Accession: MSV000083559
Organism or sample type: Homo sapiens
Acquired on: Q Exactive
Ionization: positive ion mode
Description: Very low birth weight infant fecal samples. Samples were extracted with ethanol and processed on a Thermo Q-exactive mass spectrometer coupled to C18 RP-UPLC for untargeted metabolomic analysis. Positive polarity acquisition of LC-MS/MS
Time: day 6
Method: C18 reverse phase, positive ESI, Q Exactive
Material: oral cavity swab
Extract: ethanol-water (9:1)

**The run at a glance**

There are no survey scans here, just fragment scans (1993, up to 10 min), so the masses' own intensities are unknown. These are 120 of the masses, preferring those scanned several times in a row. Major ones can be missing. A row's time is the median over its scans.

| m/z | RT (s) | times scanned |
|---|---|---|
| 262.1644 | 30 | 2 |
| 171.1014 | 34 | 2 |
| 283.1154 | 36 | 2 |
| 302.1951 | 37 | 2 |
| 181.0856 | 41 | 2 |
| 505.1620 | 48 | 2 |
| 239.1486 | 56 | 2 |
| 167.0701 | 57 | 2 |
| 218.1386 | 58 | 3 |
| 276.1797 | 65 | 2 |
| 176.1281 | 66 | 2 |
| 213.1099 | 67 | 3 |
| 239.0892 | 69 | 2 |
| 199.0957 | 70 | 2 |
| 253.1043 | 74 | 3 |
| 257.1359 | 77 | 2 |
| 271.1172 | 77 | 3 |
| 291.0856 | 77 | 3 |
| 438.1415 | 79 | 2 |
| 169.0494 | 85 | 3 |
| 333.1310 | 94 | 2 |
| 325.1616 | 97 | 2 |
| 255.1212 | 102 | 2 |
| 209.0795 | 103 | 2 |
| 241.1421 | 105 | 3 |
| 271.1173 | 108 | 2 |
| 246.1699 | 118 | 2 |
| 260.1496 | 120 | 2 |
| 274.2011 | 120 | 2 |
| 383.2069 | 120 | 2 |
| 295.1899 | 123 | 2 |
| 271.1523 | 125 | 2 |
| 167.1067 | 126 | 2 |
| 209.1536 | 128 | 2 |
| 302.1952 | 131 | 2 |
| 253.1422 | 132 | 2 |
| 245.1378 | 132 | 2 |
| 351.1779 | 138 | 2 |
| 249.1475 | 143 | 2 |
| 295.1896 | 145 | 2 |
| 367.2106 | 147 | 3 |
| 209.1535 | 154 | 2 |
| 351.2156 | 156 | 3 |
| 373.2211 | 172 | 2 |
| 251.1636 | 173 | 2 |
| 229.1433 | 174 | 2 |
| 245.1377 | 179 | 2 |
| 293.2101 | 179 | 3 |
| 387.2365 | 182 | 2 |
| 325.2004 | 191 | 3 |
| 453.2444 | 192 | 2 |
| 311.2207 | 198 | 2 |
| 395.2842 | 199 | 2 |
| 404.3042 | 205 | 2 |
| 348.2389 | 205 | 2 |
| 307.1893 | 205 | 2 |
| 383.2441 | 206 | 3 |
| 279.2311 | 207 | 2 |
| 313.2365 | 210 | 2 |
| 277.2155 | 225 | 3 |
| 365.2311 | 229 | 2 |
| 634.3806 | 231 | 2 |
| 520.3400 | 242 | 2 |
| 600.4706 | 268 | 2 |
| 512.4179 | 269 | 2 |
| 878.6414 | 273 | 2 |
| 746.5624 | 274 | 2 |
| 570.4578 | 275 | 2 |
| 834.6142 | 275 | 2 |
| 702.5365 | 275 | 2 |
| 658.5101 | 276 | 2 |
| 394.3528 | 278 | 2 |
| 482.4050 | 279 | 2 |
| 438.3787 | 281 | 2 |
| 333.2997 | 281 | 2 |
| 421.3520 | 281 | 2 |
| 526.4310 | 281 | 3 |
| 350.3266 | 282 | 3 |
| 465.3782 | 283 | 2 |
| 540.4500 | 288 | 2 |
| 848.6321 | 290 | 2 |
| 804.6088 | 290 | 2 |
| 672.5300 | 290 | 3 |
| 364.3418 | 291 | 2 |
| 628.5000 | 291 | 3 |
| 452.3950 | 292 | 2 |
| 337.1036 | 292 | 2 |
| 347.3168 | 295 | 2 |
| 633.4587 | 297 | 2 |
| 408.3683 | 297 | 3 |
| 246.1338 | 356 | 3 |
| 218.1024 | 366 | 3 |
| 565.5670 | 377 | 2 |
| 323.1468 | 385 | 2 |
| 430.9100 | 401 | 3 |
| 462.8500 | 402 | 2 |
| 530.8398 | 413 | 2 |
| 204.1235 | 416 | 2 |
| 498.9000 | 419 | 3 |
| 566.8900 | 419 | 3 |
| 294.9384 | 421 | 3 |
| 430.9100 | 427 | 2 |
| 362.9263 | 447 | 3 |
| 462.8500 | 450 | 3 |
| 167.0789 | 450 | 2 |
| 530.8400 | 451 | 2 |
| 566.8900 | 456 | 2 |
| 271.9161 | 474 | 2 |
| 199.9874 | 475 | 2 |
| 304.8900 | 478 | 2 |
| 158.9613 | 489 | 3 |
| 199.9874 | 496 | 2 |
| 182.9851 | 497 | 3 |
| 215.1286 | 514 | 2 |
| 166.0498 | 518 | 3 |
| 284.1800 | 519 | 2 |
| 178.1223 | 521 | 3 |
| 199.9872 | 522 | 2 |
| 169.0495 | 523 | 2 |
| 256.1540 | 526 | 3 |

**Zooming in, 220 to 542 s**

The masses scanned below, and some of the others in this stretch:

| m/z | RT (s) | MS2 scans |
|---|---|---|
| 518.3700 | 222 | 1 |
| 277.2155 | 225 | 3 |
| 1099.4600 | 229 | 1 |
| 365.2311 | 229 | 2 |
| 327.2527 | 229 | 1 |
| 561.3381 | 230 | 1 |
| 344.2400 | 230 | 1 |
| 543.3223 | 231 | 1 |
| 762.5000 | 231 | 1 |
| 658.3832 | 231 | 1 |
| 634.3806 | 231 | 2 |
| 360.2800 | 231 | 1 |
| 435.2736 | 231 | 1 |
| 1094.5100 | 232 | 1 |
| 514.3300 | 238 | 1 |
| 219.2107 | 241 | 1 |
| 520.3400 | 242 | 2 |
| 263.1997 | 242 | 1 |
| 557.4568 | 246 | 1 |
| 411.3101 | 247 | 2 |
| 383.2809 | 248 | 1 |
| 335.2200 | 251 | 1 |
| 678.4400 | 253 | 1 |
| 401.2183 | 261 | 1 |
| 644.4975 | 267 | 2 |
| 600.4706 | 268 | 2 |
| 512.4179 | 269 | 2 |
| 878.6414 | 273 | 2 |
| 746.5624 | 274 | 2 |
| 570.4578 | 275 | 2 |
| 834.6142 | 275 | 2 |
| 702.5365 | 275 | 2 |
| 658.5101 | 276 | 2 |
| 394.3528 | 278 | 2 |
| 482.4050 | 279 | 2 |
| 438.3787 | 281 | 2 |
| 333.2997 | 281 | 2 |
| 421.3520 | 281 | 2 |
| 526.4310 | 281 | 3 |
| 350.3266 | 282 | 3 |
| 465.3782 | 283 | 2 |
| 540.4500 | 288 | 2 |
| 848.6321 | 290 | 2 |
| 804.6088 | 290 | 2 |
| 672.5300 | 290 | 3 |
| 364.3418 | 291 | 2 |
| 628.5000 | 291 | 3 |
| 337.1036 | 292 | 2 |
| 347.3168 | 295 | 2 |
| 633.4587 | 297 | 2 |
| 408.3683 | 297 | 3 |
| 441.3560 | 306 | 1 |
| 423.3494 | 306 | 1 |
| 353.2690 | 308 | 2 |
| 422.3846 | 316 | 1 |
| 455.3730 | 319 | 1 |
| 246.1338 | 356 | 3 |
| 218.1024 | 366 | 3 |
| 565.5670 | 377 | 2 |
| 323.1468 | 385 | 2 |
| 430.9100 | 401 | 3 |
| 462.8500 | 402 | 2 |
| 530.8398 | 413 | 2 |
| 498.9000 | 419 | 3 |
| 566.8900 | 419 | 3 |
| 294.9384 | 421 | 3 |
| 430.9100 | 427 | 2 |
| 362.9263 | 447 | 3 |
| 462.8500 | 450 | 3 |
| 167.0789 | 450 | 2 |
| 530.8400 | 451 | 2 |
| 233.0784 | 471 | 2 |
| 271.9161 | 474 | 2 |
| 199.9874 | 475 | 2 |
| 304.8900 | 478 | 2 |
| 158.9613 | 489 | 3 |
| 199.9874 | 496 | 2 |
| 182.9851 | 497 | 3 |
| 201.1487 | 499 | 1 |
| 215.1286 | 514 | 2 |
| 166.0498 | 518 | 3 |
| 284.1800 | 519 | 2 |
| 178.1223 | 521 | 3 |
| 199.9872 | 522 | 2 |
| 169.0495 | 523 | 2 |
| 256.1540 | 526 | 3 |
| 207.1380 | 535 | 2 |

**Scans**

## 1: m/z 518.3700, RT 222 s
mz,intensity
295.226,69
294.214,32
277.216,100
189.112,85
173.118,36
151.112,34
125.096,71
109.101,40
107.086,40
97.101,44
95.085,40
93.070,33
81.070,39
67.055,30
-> Fragments with one fitting formula: 109.101 C8H13+, 107.086 C8H11+, 97.101 C7H13+, 95.085 C7H11+, 93.070 C7H9+, 81.070 C6H9+, 67.055 C5H7+. Tentative formulas, best first: C27H52NO8+ 0.17.

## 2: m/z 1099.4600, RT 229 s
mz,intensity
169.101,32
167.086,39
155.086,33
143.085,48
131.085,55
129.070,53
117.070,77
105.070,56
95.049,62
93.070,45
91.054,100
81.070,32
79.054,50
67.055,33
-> Fragments with one fitting formula: 169.101 C13H13+, 155.086 C12H11+, 143.085 C11H11+, 131.085 C10H11+, 129.070 C10H9+, 117.070 C9H9+, 105.070 C8H9+, 93.070 C7H9+, 91.054 C7H7+, 81.070 C6H9+, 79.054 C6H7+, 67.055 C5H7+. Often a marker: 91.054 (benzyl or tropylium); isomers are possible.

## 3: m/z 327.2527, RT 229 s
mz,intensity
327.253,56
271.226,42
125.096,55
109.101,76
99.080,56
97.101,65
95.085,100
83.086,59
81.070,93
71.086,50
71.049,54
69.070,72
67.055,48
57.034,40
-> Ion formula C19H35O4+; adduct and structure open.
Assigned peaks:
  327.253 precursor
  271.226 C16H31O3+ loss of C3H4O
  109.101 C8H13+
  99.080 C6H11O+
  97.101 C7H13+
  95.085 C7H11+
  83.086 C6H11+
  81.070 C6H9+
  71.086 C5H11+
  71.049 C4H7O+
  69.070 C5H9+
  67.055 C5H7+
  57.034 C3H5O+

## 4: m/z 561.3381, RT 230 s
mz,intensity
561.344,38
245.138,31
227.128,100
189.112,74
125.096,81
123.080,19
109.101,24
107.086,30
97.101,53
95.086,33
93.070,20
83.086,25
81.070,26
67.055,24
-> Ion formula probably C30H50NaO8+. This ion alone may not settle the call.
Assigned peaks:
  561.344 precursor
  245.138 C12H21O5+
  227.128 C12H19O4+
  189.112 C9H17O4+
  109.101 C8H13+
  107.086 C8H11+
  97.101 C7H13+
  95.086 C7H11+
  93.070 C7H9+
  83.086 C6H11+
  81.070 C6H9+
  67.055 C5H7+

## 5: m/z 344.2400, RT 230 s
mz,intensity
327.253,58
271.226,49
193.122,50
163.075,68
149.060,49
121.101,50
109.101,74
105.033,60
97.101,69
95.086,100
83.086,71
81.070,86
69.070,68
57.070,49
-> Ion formula probably C18H34NO5+. This ion alone may not settle the call.
Assigned peaks:
  271.226 C16H31O3+ loss of C2H3NO2
  163.075 C10H11O2+
  149.060 C9H9O2+
  109.101 C8H13+
  105.033 C7H5O+
  97.101 C7H13+
  95.086 C7H11+
  83.086 C6H11+
  81.070 C6H9+
  69.070 C5H9+
  57.070 C4H9+

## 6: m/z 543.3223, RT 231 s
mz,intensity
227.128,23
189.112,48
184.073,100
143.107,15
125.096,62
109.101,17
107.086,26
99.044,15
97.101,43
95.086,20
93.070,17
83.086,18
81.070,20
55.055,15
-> Fragments with one fitting formula: 109.101 C8H13+, 107.086 C8H11+, 97.101 C7H13+, 95.086 C7H11+, 93.070 C7H9+, 83.086 C6H11+, 81.070 C6H9+, 55.055 C4H7+.

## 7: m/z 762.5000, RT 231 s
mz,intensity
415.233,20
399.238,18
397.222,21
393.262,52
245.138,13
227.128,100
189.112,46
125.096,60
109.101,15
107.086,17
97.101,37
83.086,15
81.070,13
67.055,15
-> C39H72NO13+; most likely C39H68O13 as [M+NH4]+. No structure assigned.
Assigned peaks:
  415.233 C21H35O8+
  399.238 C21H35O7+
  397.222 C21H33O7+
  393.262 C23H37O5+
  245.138 C12H21O5+
  227.128 C12H19O4+
  189.112 C9H17O4+
  109.101 C8H13+
  107.086 C8H11+
  97.101 C7H13+
  83.086 C6H11+
  81.070 C6H9+
  67.055 C5H7+

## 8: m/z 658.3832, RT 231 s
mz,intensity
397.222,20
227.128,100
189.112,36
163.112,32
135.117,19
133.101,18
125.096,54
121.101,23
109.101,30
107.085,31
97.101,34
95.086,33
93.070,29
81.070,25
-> Ion formula probably C33H56NO12+. This scan alone may not settle the call.
Assigned peaks:
  397.222 C21H33O7+
  227.128 C12H19O4+
  189.112 C9H17O4+
  163.112 C11H15O+
  135.117 C10H15+
  109.101 C8H13+
  107.085 C8H11+
  97.101 C7H13+
  95.086 C7H11+
  93.070 C7H9+
  81.070 C6H9+

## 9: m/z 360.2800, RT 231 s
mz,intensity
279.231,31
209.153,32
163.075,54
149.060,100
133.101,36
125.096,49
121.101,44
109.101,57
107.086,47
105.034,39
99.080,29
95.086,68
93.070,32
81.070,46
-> Fragments with one fitting formula: 109.101 C8H13+, 107.086 C8H11+, 95.086 C7H11+, 93.070 C7H9+, 81.070 C6H9+.

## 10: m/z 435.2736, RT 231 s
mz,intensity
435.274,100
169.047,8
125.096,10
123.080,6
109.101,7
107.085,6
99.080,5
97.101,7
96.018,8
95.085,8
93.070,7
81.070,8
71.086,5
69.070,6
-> Fragments with one fitting formula: 109.101 C8H13+, 107.085 C8H11+, 97.101 C7H13+, 96.018 C3H2N3O+, 95.085 C7H11+, 93.070 C7H9+, 81.070 C6H9+, 71.086 C5H11+, 69.070 C5H9+.

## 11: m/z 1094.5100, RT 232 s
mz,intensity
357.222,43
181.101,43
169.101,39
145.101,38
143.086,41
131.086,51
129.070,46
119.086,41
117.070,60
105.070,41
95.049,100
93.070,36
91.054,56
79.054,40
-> Fragments with one fitting formula: 169.101 C13H13+, 145.101 C11H13+, 143.086 C11H11+, 131.086 C10H11+, 129.070 C10H9+, 119.086 C9H11+, 117.070 C9H9+, 105.070 C8H9+, 93.070 C7H9+, 91.054 C7H7+, 79.054 C6H7+. Often a marker: 91.054 (benzyl or tropylium); isomers are possible.

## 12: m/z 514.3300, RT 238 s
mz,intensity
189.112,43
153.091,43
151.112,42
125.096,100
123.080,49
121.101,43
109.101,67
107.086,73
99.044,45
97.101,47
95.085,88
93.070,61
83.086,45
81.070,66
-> Fragments with one fitting formula: 109.101 C8H13+, 107.086 C8H11+, 97.101 C7H13+, 95.085 C7H11+, 93.070 C7H9+, 83.086 C6H11+, 81.070 C6H9+. Tentative formulas, best first: C27H49NO6P+ 0.32; C34H44NO3+ 0.17.

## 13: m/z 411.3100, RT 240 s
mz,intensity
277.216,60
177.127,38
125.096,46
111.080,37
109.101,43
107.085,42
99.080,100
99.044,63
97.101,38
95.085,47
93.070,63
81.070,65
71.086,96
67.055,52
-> Formula only (level 4): C24H42O5, [M+H]+.
Assigned peaks:
  277.216 C18H29O2+
  177.127 C12H17O+
  111.080 C7H11O+
  109.101 C8H13+
  107.085 C8H11+
  99.080 C6H11O+
  99.044 C5H7O2+
  97.101 C7H13+
  95.085 C7H11+
  93.070 C7H9+
  81.070 C6H9+
  71.086 C5H11+
  67.055 C5H7+

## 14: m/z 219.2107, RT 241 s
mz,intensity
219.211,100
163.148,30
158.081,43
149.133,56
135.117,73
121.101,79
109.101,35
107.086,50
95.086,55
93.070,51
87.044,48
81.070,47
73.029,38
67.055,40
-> Ion formula C16H27+; adduct and structure open.
Assigned peaks:
  219.211 precursor
  163.148 C12H19+ loss of C4H8
  149.133 C11H17+ loss of C5H10
  135.117 C10H15+ loss of C6H12
  109.101 C8H13+
  107.086 C8H11+
  95.086 C7H11+
  93.070 C7H9+
  81.070 C6H9+
  67.055 C5H7+

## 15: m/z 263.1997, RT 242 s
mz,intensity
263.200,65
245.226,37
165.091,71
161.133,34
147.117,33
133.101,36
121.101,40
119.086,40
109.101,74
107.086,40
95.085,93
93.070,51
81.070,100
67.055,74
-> Ion formula C17H27O2+; adduct and structure open.
Assigned peaks:
  263.200 precursor
  165.091 C10H13O2+ loss of C7H14
  161.133 C12H17+
  147.117 C11H15+
  119.086 C9H11+
  109.101 C8H13+
  107.086 C8H11+
  95.085 C7H11+
  93.070 C7H9+
  81.070 C6H9+
  67.055 C5H7+

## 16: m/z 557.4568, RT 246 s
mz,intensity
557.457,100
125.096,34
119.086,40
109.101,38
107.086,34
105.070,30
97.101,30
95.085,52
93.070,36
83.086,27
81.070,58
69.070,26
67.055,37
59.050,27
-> Ion formula C36H61O4+; adduct and structure open. Likely class: Fatty Acyls.
Assigned peaks:
  557.457 precursor
  119.086 C9H11+
  109.101 C8H13+
  107.086 C8H11+
  105.070 C8H9+
  97.101 C7H13+
  95.085 C7H11+
  93.070 C7H9+
  83.086 C6H11+
  81.070 C6H9+
  69.070 C5H9+
  67.055 C5H7+
  59.050 C3H7O+

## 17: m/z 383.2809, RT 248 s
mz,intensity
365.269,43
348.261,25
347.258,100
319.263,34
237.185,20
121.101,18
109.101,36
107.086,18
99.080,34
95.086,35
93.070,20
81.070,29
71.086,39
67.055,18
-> Ion formula probably C22H39O5+.
Assigned peaks:
  365.269 C22H37O4+ loss of H2O
  347.258 C22H35O3+ loss of 2 H2O
  319.263 C21H35O2+ loss of CH2O2 + H2O
  237.185 C15H25O2+
  109.101 C8H13+
  107.086 C8H11+
  99.080 C6H11O+
  95.086 C7H11+
  93.070 C7H9+
  81.070 C6H9+
  71.086 C5H11+
  67.055 C5H7+

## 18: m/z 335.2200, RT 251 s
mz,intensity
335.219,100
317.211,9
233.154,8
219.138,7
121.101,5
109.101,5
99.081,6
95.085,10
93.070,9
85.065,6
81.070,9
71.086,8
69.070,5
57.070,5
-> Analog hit: FA 18:3;O2 | [M+H-H2O]+ | delta +42.0106 | +C2H2O. Ion formula C20H31O4+. Treat the relationship as a lead only.
Assigned peaks:
  335.219 precursor
  317.211 C20H29O3+ loss of H2O
  219.138 C14H19O2+
  109.101 C8H13+
  95.085 C7H11+
  93.070 C7H9+
  85.065 C5H9O+
  81.070 C6H9+
  69.070 C5H9+

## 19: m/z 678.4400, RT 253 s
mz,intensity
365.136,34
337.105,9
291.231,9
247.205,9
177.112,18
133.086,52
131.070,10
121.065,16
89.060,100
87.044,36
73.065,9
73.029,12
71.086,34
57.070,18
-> C34H64NO12+; most likely C34H60O12 as [M+NH4]+. No structure assigned.
Assigned peaks:
  365.136 C22H21O5+
  291.231 C19H31O2+
  247.205 C17H27O+
  177.112 C8H17O4+
  131.070 C6H11O3+
  121.065 C8H9O+
  89.060 C4H9O2+
  87.044 C4H7O2+
  73.065 C4H9O+
  73.029 C3H5O2+
  71.086 C5H11+
  57.070 C4H9+
Possible structures for C34H60O12 [M+NH4]+ (probability):
  CCCCCCCCCc1ccc(OCCOCCOCCOCCOCCOCCOCCOCCOCCOC(=O)O)cc1 (in silico), p=8%
  CCCCCCCCc1ccc(OCCOCCOCCOCCOCCOCCOCCOCCOCCOCC(=O)O)cc1, p=4%
  CCCCCCCC(=O)c1ccc(OCCOCCOCCOCCOCCOCCOCCOCCOCCOCCO)cc1, p=4%
  none of these, p=84%

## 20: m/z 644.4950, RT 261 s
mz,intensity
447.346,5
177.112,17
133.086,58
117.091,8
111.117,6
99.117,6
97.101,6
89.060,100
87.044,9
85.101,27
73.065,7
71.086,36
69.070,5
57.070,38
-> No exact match. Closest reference: Polidocanol, CCCCCCCCCCCCOCCOCCOCCOCCOCCOCCOCCOCCOCCO ([M+NH4]+ 600.4681), shifted by +44.0262 (+C2H4O). So [M+NH4]+ of C32H66O11. The link is tentative.
Assigned peaks:
  177.112 C8H17O4+
  117.091 C6H13O2+
  111.117 C8H15+
  99.117 C7H15+
  97.101 C7H13+
  89.060 C4H9O2+
  87.044 C4H7O2+
  85.101 C6H13+
  73.065 C4H9O+
  71.086 C5H11+
  69.070 C5H9+
  57.070 C4H9+

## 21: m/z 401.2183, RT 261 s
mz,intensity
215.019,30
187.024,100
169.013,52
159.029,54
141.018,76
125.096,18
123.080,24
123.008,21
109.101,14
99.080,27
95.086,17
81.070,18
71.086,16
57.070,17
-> C20H33O8+; most likely C20H32O8 as [M+H]+. No structure assigned. Likely class: Carboxylic acids and derivatives. This scan alone may not settle the call.
Assigned peaks:
  215.019 C8H7O7+
  187.024 C7H7O6+
  169.013 C7H5O5+
  159.029 C6H7O5+
  141.018 C6H5O4+
  109.101 C8H13+
  99.080 C6H11O+
  95.086 C7H11+
  81.070 C6H9+
  71.086 C5H11+
  57.070 C4H9+

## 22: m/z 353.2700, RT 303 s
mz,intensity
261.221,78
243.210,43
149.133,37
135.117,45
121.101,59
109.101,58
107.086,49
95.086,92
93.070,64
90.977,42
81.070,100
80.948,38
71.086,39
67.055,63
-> Tentatively the lipid MG 18:3 (C21H36O4, [M+H]+).
Assigned peaks:
  261.221 C18H29O+ loss of C3H8O3
  243.210 C18H27+
  149.133 C11H17+
  135.117 C10H15+
  109.101 C8H13+
  107.086 C8H11+
  95.086 C7H11+
  93.070 C7H9+
  81.070 C6H9+
  71.086 C5H11+
  67.055 C5H7+

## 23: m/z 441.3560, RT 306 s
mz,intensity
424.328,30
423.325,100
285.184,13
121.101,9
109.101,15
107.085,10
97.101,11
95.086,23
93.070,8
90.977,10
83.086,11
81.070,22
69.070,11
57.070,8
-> Tentative formulas, best first: C27H45N4O+ 0.50; C25H46N4NaO+ 0.10. The first would be C27H44N4O as [M+H]+. Under C27H45N4O+: peaks explained: 109.101 C8H13+, 107.085 C8H11+, 97.101 C7H13+, 95.086 C7H11+, 93.070 C7H9+, 83.086 C6H11+, 81.070 C6H9+, 69.070 C5H9+, 57.070 C4H9+.

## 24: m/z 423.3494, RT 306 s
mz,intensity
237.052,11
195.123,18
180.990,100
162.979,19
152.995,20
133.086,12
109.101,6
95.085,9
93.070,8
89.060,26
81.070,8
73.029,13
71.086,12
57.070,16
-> Fragments with one fitting formula: 109.101 C8H13+, 95.085 C7H11+, 93.070 C7H9+, 89.060 C4H9O2+, 81.070 C6H9+, 73.029 C3H5O2+, 71.086 C5H11+, 57.070 C4H9+. Often a marker: 89.060 (polyethylene glycol unit); isomers are possible.

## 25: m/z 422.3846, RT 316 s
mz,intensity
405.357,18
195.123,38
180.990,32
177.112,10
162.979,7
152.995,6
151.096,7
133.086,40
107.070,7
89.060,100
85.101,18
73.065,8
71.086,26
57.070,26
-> C23H52NO5+; most likely C23H48O5 as [M+NH4]+. No structure assigned.
Assigned peaks:
  405.357 C23H49O5+ loss of NH3
  195.123 C8H19O5+
  151.096 C6H15O4+
  107.070 C4H11O3+
  85.101 C6H13+
  73.065 C4H9O+
  71.086 C5H11+
  57.070 C4H9+
Possible structures for C23H48O5 [M+NH4]+ (probability):
  2-[2-[2-(2-pentadecoxyethoxy)ethoxy]ethoxy]ethanol, CCCCCCCCCCCCCCCOCCOCCOCCOCCO, p=52%
  none of these, p=48%

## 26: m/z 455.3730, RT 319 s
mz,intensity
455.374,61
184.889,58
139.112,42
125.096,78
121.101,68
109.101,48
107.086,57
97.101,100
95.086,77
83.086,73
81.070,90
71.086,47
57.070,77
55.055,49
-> Ion formula probably C27H51O5+.
Assigned peaks:
  455.374 precursor
  139.112 C9H15O+
  109.101 C8H13+
  107.086 C8H11+
  97.101 C7H13+
  95.086 C7H11+
  83.086 C6H11+
  81.070 C6H9+
  71.086 C5H11+
  57.070 C4H9+
  55.055 C4H7+

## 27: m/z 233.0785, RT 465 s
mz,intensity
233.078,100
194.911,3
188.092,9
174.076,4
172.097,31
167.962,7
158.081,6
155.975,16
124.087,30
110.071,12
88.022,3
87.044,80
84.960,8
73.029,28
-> Ion formula probably C11H14NaO4+. This ion alone may not settle the call.
Assigned peaks:
  233.078 precursor
  87.044 C4H7O2+
  73.029 C3H5O2+

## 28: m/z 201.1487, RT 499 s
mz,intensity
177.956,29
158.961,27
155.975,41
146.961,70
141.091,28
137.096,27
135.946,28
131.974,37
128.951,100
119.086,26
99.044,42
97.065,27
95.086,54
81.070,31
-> Ion formula probably C11H21O3+. Some main peaks are unassigned, so the spectrum may be mixed.

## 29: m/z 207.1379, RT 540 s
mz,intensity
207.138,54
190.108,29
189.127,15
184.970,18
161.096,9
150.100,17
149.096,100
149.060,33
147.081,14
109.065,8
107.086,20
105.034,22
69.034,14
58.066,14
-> C13H19O2+; most likely C13H18O2 as [M+H]+. No structure assigned.
Assigned peaks:
  207.138 precursor
  189.127 C13H17O+ loss of H2O
  161.096 C11H13O+ loss of C2H6O
  149.096 C10H13O+ loss of C3H6O
  149.060 C9H9O2+ loss of C4H10
  147.081 C10H11O+ loss of C3H8O
  109.065 C7H9O+ loss of C6H10O
  107.086 C8H11+
  105.034 C7H5O+
  69.034 C4H5O+

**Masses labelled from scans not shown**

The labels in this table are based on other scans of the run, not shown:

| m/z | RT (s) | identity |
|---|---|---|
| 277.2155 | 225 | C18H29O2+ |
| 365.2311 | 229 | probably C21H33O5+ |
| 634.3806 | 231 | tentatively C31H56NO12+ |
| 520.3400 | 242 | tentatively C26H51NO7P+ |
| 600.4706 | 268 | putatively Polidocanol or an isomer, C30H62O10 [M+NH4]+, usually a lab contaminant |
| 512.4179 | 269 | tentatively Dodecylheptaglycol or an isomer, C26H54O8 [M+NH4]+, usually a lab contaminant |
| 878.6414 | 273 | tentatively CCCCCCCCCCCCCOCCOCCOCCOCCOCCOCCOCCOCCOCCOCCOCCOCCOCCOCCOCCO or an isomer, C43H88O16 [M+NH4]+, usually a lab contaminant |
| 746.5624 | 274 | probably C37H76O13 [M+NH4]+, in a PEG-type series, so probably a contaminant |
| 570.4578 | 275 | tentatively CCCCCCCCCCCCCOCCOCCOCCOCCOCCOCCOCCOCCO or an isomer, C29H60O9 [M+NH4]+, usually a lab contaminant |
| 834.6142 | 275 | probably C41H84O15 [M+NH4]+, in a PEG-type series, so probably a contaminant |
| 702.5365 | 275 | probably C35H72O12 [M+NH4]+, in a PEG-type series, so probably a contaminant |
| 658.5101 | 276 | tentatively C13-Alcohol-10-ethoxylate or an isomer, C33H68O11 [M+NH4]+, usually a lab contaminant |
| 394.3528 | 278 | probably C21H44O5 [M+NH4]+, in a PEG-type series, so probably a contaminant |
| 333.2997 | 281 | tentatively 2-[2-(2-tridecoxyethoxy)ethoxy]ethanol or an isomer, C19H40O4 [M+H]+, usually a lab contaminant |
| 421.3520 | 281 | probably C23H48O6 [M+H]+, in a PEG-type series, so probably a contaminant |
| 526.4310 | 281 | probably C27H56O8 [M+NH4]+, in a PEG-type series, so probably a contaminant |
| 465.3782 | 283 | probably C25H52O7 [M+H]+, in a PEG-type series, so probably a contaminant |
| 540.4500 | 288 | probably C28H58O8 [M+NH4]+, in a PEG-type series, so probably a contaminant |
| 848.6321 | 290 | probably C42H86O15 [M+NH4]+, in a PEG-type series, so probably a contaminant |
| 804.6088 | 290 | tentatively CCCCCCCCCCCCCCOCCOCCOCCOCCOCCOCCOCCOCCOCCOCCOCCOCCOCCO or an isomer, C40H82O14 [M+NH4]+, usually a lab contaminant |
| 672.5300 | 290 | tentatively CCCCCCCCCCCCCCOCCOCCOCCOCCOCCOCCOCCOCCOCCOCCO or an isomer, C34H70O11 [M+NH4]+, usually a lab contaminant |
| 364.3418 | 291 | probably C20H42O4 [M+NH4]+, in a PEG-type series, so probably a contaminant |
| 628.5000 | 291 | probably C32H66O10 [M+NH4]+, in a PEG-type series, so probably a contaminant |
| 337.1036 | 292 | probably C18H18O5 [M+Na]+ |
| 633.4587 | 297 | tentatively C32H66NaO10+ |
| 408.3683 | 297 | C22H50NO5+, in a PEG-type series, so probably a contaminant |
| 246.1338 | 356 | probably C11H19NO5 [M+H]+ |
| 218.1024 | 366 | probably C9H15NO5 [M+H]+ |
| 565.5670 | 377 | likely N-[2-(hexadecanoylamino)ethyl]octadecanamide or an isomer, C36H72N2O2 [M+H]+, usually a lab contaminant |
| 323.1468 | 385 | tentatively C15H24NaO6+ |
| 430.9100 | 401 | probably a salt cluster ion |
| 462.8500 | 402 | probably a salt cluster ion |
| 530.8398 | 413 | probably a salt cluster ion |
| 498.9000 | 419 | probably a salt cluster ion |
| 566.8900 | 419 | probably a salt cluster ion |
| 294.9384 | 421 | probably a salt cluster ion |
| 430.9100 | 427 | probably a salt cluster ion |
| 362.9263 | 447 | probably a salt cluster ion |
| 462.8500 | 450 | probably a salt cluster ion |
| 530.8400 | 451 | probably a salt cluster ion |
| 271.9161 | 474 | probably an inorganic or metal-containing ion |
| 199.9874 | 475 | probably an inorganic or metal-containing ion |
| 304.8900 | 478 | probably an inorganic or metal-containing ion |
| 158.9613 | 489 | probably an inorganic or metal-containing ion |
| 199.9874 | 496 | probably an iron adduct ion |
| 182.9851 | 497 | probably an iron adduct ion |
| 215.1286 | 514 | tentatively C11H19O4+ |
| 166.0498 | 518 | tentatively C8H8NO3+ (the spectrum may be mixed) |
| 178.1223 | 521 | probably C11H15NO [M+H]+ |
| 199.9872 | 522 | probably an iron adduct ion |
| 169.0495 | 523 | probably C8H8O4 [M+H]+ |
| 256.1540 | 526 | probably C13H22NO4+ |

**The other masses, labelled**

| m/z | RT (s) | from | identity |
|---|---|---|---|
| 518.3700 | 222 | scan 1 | not assigned |
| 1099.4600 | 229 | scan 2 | not assigned |
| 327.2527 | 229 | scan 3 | C19H35O4+ |
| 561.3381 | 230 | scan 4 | tentatively C30H50NaO8+ |
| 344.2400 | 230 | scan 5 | tentatively C18H34NO5+ |
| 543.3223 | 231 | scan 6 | not assigned |
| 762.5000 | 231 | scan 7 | probably C39H68O13 [M+NH4]+ |
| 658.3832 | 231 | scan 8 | tentatively C33H56NO12+ |
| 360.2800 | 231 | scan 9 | not assigned |
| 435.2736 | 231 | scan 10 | not assigned |
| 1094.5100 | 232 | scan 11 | not assigned |
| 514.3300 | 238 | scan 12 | not assigned |
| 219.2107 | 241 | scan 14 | C16H27+ |
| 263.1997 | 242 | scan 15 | C17H27O2+ |
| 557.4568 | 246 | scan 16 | C36H61O4+ |
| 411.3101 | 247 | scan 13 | probably C24H42O5 [M+H]+ |
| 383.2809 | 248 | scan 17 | tentatively C22H39O5+ |
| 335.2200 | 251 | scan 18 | C20H31O4+ |
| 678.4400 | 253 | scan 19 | probably C34H60O12 [M+NH4]+ |
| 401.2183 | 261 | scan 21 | probably C20H32O8 [M+H]+ |
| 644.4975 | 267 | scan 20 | probably C32H66O11 [M+NH4]+, in a PEG-type series, so probably a contaminant |
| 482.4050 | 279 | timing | probably [M+NH4]+ of the molecule that gives 465.3782 (C25H52O7), in a PEG-type series, so probably a contaminant |
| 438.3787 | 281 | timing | probably [M+NH4]+ of the molecule that gives 421.3520 (C23H48O6), in a PEG-type series, so probably a contaminant |
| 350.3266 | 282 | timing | probably [M+NH4]+ of the molecule that gives 333.2997 (tentatively 2-[2-(2-tridecoxyethoxy)ethoxy]ethanol or an isomer), usually a lab contaminant |
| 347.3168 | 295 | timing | probably [M+H]+ of the molecule that gives 364.3418 (C20H42O4), in a PEG-type series, so probably a contaminant |
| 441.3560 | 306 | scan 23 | not assigned |
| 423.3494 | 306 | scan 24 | not assigned |
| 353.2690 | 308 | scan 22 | tentatively MG 18:3, C21H36O4 [M+H]+ |
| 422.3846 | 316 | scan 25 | probably C23H48O5 [M+NH4]+, in a PEG-type series, so probably a contaminant |
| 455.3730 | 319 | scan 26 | tentatively C27H51O5+ |
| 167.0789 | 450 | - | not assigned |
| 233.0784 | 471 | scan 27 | tentatively C11H14NaO4+ |
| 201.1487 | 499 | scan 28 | tentatively C11H21O3+ (the spectrum may be mixed) |
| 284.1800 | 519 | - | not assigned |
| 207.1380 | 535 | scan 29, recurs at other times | probably C13H18O2 [M+H]+ (perhaps background, or a peak's tail) |

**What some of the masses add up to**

- At 281 s, 2 masses probably come from one molecule, tentatively 2-[2-(2-tridecoxyethoxy)ethoxy]ethanol or an isomer (C19H40O4), usually a lab contaminant: 333.2997 [M+H]+ and 350.3266 [M+NH4]+.
- At 281 s, 2 masses probably come from one molecule, C23H48O6, in a PEG-type series, so probably a contaminant: 421.3520 [M+H]+ and 438.3787 [M+NH4]+.
- At 283 s, 2 masses probably come from one molecule, C25H52O7, in a PEG-type series, so probably a contaminant: 465.3782 [M+H]+ and 482.4050 [M+NH4]+.
- At 291 s, 2 masses probably come from one molecule, C20H42O4, in a PEG-type series, so probably a contaminant: 364.3418 [M+NH4]+ and 347.3168 [M+H]+.